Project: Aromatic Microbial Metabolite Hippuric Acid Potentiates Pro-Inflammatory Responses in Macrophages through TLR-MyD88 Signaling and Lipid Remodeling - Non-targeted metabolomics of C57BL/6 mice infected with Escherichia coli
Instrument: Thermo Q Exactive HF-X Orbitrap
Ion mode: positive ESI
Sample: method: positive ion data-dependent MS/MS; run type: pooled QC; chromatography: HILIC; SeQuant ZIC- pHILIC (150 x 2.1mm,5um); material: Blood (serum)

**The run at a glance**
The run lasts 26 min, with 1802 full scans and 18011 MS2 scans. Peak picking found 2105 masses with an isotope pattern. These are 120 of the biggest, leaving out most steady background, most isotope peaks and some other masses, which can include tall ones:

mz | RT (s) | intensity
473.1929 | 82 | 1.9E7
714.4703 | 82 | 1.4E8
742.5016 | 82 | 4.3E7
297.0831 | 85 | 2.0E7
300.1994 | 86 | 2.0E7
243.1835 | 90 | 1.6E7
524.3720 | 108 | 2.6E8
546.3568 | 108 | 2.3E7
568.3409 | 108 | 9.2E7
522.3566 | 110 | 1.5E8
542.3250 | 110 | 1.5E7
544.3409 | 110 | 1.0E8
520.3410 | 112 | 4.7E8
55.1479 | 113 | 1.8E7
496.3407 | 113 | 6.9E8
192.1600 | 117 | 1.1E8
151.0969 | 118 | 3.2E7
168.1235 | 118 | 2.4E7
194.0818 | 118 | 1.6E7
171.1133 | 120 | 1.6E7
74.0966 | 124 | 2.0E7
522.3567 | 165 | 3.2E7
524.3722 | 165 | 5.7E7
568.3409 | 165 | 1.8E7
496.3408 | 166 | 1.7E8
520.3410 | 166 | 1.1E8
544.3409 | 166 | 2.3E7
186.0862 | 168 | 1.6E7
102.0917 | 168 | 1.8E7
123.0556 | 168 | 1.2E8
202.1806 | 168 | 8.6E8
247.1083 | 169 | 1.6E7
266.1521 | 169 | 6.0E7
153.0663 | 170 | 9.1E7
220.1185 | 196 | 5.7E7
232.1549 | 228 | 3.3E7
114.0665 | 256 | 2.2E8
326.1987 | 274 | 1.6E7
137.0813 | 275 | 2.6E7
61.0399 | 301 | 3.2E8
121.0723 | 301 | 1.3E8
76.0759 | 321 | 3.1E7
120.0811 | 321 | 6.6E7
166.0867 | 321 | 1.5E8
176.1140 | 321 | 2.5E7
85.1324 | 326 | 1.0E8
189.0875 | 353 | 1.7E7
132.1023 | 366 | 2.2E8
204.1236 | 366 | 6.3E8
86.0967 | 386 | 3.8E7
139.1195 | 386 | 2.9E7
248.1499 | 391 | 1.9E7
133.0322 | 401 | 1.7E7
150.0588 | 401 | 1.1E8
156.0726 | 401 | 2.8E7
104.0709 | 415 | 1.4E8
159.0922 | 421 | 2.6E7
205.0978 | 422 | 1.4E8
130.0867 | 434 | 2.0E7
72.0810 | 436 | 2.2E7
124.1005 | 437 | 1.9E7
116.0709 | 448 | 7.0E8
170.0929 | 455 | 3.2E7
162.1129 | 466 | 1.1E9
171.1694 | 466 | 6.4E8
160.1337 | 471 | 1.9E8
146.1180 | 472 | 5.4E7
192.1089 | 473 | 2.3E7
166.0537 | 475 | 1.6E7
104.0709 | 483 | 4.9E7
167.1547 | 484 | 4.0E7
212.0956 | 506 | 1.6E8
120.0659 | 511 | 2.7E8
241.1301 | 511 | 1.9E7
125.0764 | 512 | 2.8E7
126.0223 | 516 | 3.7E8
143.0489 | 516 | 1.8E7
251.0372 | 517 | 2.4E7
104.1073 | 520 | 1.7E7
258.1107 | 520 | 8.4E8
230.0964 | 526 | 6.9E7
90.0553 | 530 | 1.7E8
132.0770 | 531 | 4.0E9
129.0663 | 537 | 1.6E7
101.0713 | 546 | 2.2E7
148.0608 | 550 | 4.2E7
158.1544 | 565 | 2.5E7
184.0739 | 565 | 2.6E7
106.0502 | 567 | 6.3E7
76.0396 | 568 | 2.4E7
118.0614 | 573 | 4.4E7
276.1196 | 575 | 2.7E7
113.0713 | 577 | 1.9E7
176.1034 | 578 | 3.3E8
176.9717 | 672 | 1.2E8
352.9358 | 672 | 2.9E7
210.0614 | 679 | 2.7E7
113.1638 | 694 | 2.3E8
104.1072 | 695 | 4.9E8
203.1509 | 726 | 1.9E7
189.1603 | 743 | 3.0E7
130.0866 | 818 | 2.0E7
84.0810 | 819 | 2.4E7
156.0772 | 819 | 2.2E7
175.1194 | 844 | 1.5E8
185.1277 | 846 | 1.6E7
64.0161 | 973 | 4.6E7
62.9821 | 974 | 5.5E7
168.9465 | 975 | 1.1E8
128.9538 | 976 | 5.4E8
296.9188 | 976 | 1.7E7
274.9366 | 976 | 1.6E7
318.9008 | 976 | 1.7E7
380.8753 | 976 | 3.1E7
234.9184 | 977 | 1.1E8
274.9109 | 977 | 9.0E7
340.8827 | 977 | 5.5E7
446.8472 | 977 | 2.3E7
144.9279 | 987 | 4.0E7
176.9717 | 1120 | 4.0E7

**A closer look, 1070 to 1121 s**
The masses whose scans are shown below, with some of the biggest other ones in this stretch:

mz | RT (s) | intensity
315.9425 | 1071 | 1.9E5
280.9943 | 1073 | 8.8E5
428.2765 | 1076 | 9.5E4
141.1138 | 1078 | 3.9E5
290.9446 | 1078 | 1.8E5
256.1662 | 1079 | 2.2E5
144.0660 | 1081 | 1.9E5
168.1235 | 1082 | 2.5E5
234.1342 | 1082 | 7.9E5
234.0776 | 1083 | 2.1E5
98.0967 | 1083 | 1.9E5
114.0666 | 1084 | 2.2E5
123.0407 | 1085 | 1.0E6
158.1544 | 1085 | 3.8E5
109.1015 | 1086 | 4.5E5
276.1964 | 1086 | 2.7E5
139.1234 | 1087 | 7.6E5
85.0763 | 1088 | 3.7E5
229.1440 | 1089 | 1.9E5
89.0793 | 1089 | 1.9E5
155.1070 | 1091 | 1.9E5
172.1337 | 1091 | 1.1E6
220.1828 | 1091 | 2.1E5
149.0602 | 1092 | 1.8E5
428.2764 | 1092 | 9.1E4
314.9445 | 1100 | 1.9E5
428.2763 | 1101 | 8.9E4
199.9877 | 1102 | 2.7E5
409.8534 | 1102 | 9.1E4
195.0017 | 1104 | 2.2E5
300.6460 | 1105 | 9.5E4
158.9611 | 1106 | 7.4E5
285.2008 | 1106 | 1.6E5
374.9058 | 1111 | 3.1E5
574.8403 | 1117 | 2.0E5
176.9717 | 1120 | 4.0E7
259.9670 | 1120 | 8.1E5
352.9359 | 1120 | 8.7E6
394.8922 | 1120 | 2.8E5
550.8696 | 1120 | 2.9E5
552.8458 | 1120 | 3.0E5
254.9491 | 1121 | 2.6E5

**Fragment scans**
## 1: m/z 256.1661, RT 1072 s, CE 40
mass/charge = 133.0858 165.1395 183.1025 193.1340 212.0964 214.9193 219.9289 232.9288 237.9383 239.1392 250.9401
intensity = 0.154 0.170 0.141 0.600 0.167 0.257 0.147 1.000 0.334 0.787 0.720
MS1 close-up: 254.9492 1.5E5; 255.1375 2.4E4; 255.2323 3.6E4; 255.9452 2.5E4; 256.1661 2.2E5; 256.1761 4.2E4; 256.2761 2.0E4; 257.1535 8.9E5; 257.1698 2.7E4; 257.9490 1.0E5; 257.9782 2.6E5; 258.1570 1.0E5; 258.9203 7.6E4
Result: Mass differences fit NH3 to 239.1392. By mass alone: 165.1395 C10H17N2+, 133.0858 C6H13O3+. Formula: undetermined. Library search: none.

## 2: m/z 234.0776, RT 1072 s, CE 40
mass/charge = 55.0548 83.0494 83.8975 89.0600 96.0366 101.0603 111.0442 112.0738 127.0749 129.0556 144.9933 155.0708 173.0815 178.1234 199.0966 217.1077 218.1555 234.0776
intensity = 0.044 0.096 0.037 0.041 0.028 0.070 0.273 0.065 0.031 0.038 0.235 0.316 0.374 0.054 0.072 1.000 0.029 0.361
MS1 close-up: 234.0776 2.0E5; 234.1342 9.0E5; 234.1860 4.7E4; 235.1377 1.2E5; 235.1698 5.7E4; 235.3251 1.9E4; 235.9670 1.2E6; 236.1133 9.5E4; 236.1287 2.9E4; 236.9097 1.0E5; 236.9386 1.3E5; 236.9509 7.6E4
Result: Tentative composition C7H17NNaO4S+. The spectrum may be mixed.

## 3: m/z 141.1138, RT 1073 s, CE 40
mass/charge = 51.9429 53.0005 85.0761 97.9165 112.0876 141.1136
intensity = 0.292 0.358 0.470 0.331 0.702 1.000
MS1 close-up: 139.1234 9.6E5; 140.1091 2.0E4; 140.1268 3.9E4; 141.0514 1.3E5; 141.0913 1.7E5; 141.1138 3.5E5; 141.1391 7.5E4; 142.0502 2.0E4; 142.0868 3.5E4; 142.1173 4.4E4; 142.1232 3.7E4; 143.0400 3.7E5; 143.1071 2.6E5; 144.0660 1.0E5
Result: Tentatively Methenamine, C1N2CN3CN1CN(C2)C3 or a related isomer (C6H12N4, [M+H]+). Confidence 0.58. The spectrum may be mixed.
Structure candidates for C6H12N4 [M+H]+, most likely first:
- Methenamine, C1N2CN3CN1CN(C2)C3: 0.48
- 1,3,5,7-tetrazatricyclo[5.1.1.13,5]decane, C1N2CN1CN1CN(C1)C2: 0.27
- none of these: 0.25
Assigned peaks:
- 141.1136 = C6H13N4+ (precursor)
- 112.0876 = C5H10N3+ (loss of CH3N)
- 85.0761 = C4H9N2+ (loss of C2H4N2)

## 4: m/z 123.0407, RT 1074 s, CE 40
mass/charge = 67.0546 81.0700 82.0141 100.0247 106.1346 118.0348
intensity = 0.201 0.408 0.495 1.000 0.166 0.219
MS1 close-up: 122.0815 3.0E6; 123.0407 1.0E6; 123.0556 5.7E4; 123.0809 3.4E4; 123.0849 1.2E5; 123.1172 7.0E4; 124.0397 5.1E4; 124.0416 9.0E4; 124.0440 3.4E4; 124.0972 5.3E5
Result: Likely magnesium adduct ion: MgC4H7N2O+. Confidence 0.75.

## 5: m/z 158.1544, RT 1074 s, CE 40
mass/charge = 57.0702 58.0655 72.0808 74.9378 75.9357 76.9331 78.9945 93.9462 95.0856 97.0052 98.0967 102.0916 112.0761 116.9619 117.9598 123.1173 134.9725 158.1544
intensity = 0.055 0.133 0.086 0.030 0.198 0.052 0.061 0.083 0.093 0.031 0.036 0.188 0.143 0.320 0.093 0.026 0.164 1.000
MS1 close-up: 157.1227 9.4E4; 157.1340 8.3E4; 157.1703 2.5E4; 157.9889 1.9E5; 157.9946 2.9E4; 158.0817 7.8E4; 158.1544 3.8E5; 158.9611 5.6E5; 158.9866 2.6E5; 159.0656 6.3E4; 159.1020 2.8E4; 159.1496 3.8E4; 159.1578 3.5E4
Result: Tentative composition C9H20NO+.

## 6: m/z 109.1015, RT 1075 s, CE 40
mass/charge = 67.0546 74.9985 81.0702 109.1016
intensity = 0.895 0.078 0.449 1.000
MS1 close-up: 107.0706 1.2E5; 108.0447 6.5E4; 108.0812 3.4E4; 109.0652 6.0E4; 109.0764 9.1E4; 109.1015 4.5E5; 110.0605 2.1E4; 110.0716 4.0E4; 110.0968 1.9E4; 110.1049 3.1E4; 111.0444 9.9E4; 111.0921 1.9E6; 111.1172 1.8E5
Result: Tentative composition C8H13+. Confidence 0.80.
Assigned peaks:
- 109.1016 = C8H13+ (precursor)
- 81.0702 = C6H9+ (loss of C2H4)
- 67.0546 = C5H7+ (loss of C3H6)

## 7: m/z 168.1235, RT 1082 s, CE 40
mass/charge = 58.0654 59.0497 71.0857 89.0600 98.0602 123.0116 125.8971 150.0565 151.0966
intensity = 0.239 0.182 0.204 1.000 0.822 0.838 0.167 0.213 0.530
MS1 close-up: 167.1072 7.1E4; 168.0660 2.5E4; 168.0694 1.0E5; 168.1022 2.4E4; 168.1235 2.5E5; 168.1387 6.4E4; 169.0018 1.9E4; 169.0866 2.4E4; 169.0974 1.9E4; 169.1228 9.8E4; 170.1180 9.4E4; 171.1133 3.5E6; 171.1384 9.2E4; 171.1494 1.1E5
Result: The ion is C6H18NO4+. Confidence 1.00. Likely class: Organooxygen compounds.
Assigned peaks:
- 151.0966 = C6H15O4+ (loss of NH3)
- 89.0600 = C4H9O2+
- 71.0857 = C5H11+
- 59.0497 = C3H7O+

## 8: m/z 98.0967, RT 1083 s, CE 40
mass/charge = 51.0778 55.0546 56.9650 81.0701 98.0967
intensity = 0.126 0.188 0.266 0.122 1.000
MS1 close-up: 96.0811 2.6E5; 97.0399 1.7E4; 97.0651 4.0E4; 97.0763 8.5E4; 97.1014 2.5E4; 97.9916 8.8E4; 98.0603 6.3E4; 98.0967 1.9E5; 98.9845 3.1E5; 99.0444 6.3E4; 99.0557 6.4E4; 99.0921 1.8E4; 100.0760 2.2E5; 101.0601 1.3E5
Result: The ion is C6H12N+.

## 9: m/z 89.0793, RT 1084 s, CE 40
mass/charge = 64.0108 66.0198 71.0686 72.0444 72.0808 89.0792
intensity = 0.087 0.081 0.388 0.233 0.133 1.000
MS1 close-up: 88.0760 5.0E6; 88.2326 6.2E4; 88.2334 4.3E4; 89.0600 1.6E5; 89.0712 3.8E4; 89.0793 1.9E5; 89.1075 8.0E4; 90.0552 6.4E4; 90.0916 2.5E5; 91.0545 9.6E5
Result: Mass differences fit H2O to 71.0686. Formula: undetermined. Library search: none. The spectrum may be mixed.

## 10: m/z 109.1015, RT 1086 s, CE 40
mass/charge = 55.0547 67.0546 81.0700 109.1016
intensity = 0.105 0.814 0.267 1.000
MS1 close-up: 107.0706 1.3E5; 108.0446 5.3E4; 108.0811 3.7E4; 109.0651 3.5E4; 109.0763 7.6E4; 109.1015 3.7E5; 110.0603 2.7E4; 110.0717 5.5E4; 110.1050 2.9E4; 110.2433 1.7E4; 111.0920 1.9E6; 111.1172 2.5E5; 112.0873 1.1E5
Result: The ion is C8H13+. Confidence 1.00.
Assigned peaks:
- 109.1016 = C8H13+ (precursor)
- 81.0700 = C6H9+ (loss of C2H4)
- 67.0546 = C5H7+ (loss of C3H6)
- 55.0547 = C4H7+ (loss of C4H6)

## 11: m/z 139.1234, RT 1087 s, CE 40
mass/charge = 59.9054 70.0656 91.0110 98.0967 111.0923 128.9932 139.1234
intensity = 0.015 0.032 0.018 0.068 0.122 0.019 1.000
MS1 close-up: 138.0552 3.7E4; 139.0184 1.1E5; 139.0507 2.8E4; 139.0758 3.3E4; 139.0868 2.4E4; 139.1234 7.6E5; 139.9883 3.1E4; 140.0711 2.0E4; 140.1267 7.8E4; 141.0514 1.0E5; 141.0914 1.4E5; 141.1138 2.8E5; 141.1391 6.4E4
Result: The ion is C8H15N2+. Confidence 1.00.
Assigned peaks:
- 139.1234 = C8H15N2+ (precursor)
- 111.0923 = C6H11N2+ (loss of C2H4)
- 98.0967 = C6H12N+ (loss of C2H3N)
- 70.0656 = C4H8N+ (loss of C4H7N)

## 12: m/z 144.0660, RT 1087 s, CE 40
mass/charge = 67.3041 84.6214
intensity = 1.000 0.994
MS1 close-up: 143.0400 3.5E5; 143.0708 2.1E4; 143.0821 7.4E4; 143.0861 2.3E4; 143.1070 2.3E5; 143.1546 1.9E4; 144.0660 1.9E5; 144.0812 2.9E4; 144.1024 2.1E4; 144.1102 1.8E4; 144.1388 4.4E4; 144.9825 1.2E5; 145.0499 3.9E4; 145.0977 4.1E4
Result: Tentative composition C6H10NO3+. Another ion of the same compound would help confirm this.

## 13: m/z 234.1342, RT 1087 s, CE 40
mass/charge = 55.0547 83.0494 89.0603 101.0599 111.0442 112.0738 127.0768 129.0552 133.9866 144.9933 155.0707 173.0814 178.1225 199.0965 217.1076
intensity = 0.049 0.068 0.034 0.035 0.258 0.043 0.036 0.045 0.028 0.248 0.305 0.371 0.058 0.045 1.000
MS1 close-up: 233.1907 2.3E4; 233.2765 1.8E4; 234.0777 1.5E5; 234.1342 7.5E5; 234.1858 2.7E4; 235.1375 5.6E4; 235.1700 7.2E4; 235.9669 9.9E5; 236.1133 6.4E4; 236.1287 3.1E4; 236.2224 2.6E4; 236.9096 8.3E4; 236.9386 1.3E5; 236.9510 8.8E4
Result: The ion is C10H20NO5+. Confidence 1.00.
Assigned peaks:
- 217.1076 = C10H17O5+ (loss of NH3)
- 199.0965 = C10H15O4+ (loss of H2O + NH3)
- 173.0814 = C8H13O4+ (loss of C2H7NO)
- 155.0707 = C8H11O3+
- 129.0552 = C6H9O3+
- 111.0442 = C6H7O2+
- 83.0494 = C5H7O+
- 55.0547 = C4H7+

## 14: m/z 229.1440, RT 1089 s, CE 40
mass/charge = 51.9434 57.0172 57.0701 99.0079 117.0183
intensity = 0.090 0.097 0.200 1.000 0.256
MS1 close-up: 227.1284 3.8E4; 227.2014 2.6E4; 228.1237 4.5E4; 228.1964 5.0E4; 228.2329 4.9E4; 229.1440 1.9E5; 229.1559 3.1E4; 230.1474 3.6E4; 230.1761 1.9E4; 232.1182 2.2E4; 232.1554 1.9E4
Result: Likely formula C12H20O4 ([M+H]+, ion C12H21O4+). Confidence 0.99. Likely class: Fatty Acyls.
Assigned peaks:
- 117.0183 = C4H5O4+
- 99.0079 = C4H3O3+
- 57.0701 = C4H9+

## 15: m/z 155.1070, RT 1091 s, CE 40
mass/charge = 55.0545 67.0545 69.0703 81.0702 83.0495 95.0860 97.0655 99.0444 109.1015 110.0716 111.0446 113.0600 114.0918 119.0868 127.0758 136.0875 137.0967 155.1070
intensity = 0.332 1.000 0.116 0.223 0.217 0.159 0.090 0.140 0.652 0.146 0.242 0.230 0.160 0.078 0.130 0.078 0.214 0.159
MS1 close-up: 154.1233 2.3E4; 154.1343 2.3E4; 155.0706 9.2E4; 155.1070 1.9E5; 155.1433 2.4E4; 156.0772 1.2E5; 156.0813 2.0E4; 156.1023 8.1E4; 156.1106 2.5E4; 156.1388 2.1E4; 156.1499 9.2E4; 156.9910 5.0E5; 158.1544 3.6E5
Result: Likely formula C9H14O2 ([M+H]+, ion C9H15O2+). Confidence 0.96.
Assigned peaks:
- 155.1070 = C9H15O2+ (precursor)
- 137.0967 = C9H13O+ (loss of H2O)
- 127.0758 = C7H11O2+ (loss of C2H4)
- 119.0868 = C9H11+ (loss of 2 H2O)
- 113.0600 = C6H9O2+ (loss of C3H6)
- 111.0446 = C6H7O2+ (loss of C3H8)
- 109.1015 = C8H13+ (loss of CH2O2)
- 99.0444 = C5H7O2+ (loss of C4H8)
- 97.0655 = C6H9O+ (loss of C3H6O)
- 95.0860 = C7H11+ (loss of C2H4O2)
- 83.0495 = C5H7O+ (loss of C4H8O)
- 81.0702 = C6H9+ (loss of C3H6O2)
- 69.0703 = C5H9+ (loss of C4H6O2)
- 67.0545 = C5H7+ (loss of C4H8O2)
- 55.0545 = C4H7+

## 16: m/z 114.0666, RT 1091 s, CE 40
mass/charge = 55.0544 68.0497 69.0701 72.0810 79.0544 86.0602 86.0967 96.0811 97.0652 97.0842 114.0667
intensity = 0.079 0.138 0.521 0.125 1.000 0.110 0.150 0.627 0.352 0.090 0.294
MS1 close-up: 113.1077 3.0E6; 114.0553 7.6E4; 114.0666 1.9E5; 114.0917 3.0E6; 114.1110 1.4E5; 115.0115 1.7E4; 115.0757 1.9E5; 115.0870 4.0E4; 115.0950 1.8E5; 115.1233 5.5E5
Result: Tentative composition C4H8N3O+. This spectrum alone may not be enough to confirm it. The spectrum may be mixed.

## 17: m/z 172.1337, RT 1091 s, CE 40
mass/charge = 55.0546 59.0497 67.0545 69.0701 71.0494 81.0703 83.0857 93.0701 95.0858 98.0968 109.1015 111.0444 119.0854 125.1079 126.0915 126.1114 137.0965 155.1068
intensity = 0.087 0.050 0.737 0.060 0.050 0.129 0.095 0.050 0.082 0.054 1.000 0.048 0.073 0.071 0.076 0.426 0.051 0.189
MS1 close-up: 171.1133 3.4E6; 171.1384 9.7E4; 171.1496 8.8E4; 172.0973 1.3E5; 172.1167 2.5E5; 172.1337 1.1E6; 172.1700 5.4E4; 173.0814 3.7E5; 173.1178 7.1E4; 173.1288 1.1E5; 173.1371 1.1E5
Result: The ion is C9H18NO2+. Confidence 1.00.
Assigned peaks:
- 155.1068 = C9H15O2+ (loss of NH3)
- 137.0965 = C9H13O+ (loss of H2O + NH3)
- 119.0854 = C9H11+ (loss of 2 H2O + NH3)
- 109.1015 = C8H13+ (loss of CH5NO2)
- 95.0858 = C7H11+ (loss of C2H7NO2)
- 93.0701 = C7H9+
- 83.0857 = C6H11+ (loss of C3H7NO2)
- 81.0703 = C6H9+ (loss of C3H9NO2)
- 71.0494 = C4H7O+
- 69.0701 = C5H9+
- 67.0545 = C5H7+
- 59.0497 = C3H7O+
- 55.0546 = C4H7+

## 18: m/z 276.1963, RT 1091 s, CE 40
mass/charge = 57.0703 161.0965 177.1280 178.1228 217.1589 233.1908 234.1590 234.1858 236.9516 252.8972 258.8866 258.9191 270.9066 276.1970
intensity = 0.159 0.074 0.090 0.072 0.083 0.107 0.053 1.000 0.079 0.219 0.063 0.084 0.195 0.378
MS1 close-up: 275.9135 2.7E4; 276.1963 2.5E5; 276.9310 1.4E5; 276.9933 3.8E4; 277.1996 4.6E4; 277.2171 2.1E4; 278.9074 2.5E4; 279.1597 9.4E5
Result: The ion is C17H26NO2+. Confidence 0.93.
Structure candidates for C17H25NO2 [M+H]+, most likely first:
- CC(C)(C)c1cc(C2CC(=O)N2)cc(C(C)(C)C)c1O (in silico): 0.10
- 3-(3,5-ditert-butyl-2-hydroxyphenyl)prop-2-enamide, CC(C)(C)c1cc(C=CC(N)=O)c(O)c(C(C)(C)C)c1: 0.03
- none of these: 0.87
Assigned peaks:
- 276.1970 = C17H26NO2+ (precursor)
- 234.1858 = C15H24NO+ (loss of C2H2O)
- 233.1908 = C16H25O+ (loss of HNCO)
- 217.1589 = C15H21O+ (loss of C2H5NO)
- 178.1228 = C11H16NO+ (loss of C6H10O)
- 177.1280 = C12H17O+ (loss of C5H9NO)
- 161.0965 = C11H13O+
- 57.0703 = C4H9+

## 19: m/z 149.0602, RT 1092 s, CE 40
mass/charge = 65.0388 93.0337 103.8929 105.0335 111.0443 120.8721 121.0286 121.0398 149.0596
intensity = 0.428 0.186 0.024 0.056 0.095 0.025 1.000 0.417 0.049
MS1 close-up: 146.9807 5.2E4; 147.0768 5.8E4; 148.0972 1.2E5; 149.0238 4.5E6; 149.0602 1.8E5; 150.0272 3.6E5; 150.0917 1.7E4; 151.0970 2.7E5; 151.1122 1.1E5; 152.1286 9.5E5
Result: The ion is C9H9O2+. Confidence 1.00.
Structure candidates for C9H10O3 [M+H-H2O]+, most likely first:
- Ethyl salicylate, CCOC(=O)c1ccccc1O: 0.23
- 2-Ethoxybenzoic acid, CCOc1ccccc1C(=O)O: 0.03
- none of these: 0.74
Assigned peaks:
- 149.0596 = C9H9O2+ (precursor)
- 121.0286 = C7H5O2+ (loss of C2H4)
- 111.0443 = C6H7O2+ (loss of C3H2)
- 105.0335 = C7H5O+ (loss of C2H4O)
- 93.0337 = C6H5O+ (loss of C3H4O)
- 65.0388 = C5H5+ (loss of C4H4O2)

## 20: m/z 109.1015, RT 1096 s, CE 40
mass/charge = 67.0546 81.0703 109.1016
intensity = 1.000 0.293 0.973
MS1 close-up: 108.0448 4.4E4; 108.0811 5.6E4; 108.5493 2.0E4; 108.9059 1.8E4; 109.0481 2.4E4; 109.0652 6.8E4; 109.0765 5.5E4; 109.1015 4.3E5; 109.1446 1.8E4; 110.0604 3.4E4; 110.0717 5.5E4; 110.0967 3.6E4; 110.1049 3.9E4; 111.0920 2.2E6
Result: The ion is C8H13+. Confidence 1.00.
Assigned peaks:
- 109.1016 = C8H13+ (precursor)
- 81.0703 = C6H9+ (loss of C2H4)
- 67.0546 = C5H7+ (loss of C3H6)

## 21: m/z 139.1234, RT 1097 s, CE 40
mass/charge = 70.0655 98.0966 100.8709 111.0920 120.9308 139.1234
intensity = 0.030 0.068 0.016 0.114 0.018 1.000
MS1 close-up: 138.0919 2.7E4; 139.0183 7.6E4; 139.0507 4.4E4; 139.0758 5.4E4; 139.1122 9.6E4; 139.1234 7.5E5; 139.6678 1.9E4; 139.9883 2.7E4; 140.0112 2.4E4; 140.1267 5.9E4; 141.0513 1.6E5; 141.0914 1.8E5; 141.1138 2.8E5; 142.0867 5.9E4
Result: The ion is C8H15N2+. Confidence 1.00.
Assigned peaks:
- 139.1234 = C8H15N2+ (precursor)
- 111.0920 = C6H11N2+ (loss of C2H4)
- 98.0966 = C6H12N+ (loss of C2H3N)
- 70.0655 = C4H8N+ (loss of C4H7N)

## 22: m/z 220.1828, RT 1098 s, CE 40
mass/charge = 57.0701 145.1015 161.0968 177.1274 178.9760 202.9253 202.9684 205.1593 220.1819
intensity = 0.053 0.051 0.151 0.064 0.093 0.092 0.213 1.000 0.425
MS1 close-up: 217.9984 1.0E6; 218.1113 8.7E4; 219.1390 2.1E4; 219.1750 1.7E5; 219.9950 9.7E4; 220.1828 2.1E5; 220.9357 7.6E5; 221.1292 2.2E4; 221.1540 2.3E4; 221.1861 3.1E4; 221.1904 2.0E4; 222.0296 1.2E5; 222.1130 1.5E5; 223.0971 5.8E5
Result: By mass alone: 145.1015 C11H13+, 57.0701 C4H9+. Formula: undetermined. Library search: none.

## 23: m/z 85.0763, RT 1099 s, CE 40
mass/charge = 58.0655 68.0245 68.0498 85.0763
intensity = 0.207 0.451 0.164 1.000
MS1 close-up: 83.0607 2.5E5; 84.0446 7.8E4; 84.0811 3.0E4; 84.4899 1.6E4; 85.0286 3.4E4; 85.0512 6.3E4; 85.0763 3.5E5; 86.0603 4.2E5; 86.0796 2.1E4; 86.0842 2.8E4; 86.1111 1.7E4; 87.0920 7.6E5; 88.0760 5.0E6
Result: The ion is C4H9N2+.

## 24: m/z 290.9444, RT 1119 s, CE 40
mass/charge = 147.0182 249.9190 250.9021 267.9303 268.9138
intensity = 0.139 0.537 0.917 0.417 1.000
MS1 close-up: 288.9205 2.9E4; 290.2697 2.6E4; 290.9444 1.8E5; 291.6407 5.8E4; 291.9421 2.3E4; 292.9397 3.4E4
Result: Likely inorganic or metal-containing ion. Confidence 0.80.

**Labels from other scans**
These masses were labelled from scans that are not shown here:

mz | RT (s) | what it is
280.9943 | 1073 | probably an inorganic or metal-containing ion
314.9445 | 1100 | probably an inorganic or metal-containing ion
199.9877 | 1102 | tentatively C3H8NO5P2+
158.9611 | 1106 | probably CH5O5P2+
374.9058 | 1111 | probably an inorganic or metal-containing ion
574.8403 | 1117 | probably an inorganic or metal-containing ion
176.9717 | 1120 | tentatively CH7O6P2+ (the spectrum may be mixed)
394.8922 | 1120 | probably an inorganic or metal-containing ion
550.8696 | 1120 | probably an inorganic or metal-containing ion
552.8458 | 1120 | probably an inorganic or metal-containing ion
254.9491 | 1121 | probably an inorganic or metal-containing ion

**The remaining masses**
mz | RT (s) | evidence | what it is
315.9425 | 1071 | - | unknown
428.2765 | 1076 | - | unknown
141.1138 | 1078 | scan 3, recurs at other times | tentatively Methenamine or an isomer, C6H12N4 [M+H]+ (the spectrum may be mixed), usually a lab contaminant (perhaps background, or a peak's tail)
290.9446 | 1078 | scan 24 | probably an inorganic or metal-containing ion
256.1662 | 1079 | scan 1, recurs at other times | unknown (perhaps background, or a peak's tail)
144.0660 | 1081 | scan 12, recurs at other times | tentatively C6H10NO3+ (perhaps background, or a peak's tail)
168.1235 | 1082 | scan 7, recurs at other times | C6H18NO4+ (perhaps background, or a peak's tail)
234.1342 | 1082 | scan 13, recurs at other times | C10H20NO5+ (perhaps background, or a peak's tail)
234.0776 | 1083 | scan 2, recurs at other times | tentatively C7H17NNaO4S+ (the spectrum may be mixed) (perhaps background, or a peak's tail)
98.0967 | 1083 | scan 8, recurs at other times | probably C6H12N+ (perhaps background, or a peak's tail)
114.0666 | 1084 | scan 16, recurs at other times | tentatively C4H8N3O+ (the spectrum may be mixed) (perhaps background, or a peak's tail)
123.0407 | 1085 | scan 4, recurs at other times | probably a magnesium adduct ion (perhaps background, or a peak's tail)
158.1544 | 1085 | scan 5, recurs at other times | tentatively C9H20NO+ (perhaps background, or a peak's tail)
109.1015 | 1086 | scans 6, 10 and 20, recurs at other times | tentatively C8H13+ (perhaps background, or a peak's tail)
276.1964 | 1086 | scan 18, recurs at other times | C17H26NO2+ (perhaps background, or a peak's tail)
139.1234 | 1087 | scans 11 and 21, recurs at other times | C8H15N2+ (perhaps background, or a peak's tail)
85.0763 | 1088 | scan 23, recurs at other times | probably C4H9N2+ (perhaps background, or a peak's tail)
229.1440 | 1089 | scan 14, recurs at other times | probably C12H20O4 [M+H]+ (perhaps background, or a peak's tail)
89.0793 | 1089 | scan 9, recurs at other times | unknown (perhaps background, or a peak's tail)
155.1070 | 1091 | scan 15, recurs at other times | probably C9H14O2 [M+H]+ (perhaps background, or a peak's tail)
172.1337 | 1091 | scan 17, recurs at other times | C9H18NO2+ (perhaps background, or a peak's tail)
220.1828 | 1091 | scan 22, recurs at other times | unknown (perhaps background, or a peak's tail)
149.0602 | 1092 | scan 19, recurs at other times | C9H9O2+ (perhaps background, or a peak's tail)
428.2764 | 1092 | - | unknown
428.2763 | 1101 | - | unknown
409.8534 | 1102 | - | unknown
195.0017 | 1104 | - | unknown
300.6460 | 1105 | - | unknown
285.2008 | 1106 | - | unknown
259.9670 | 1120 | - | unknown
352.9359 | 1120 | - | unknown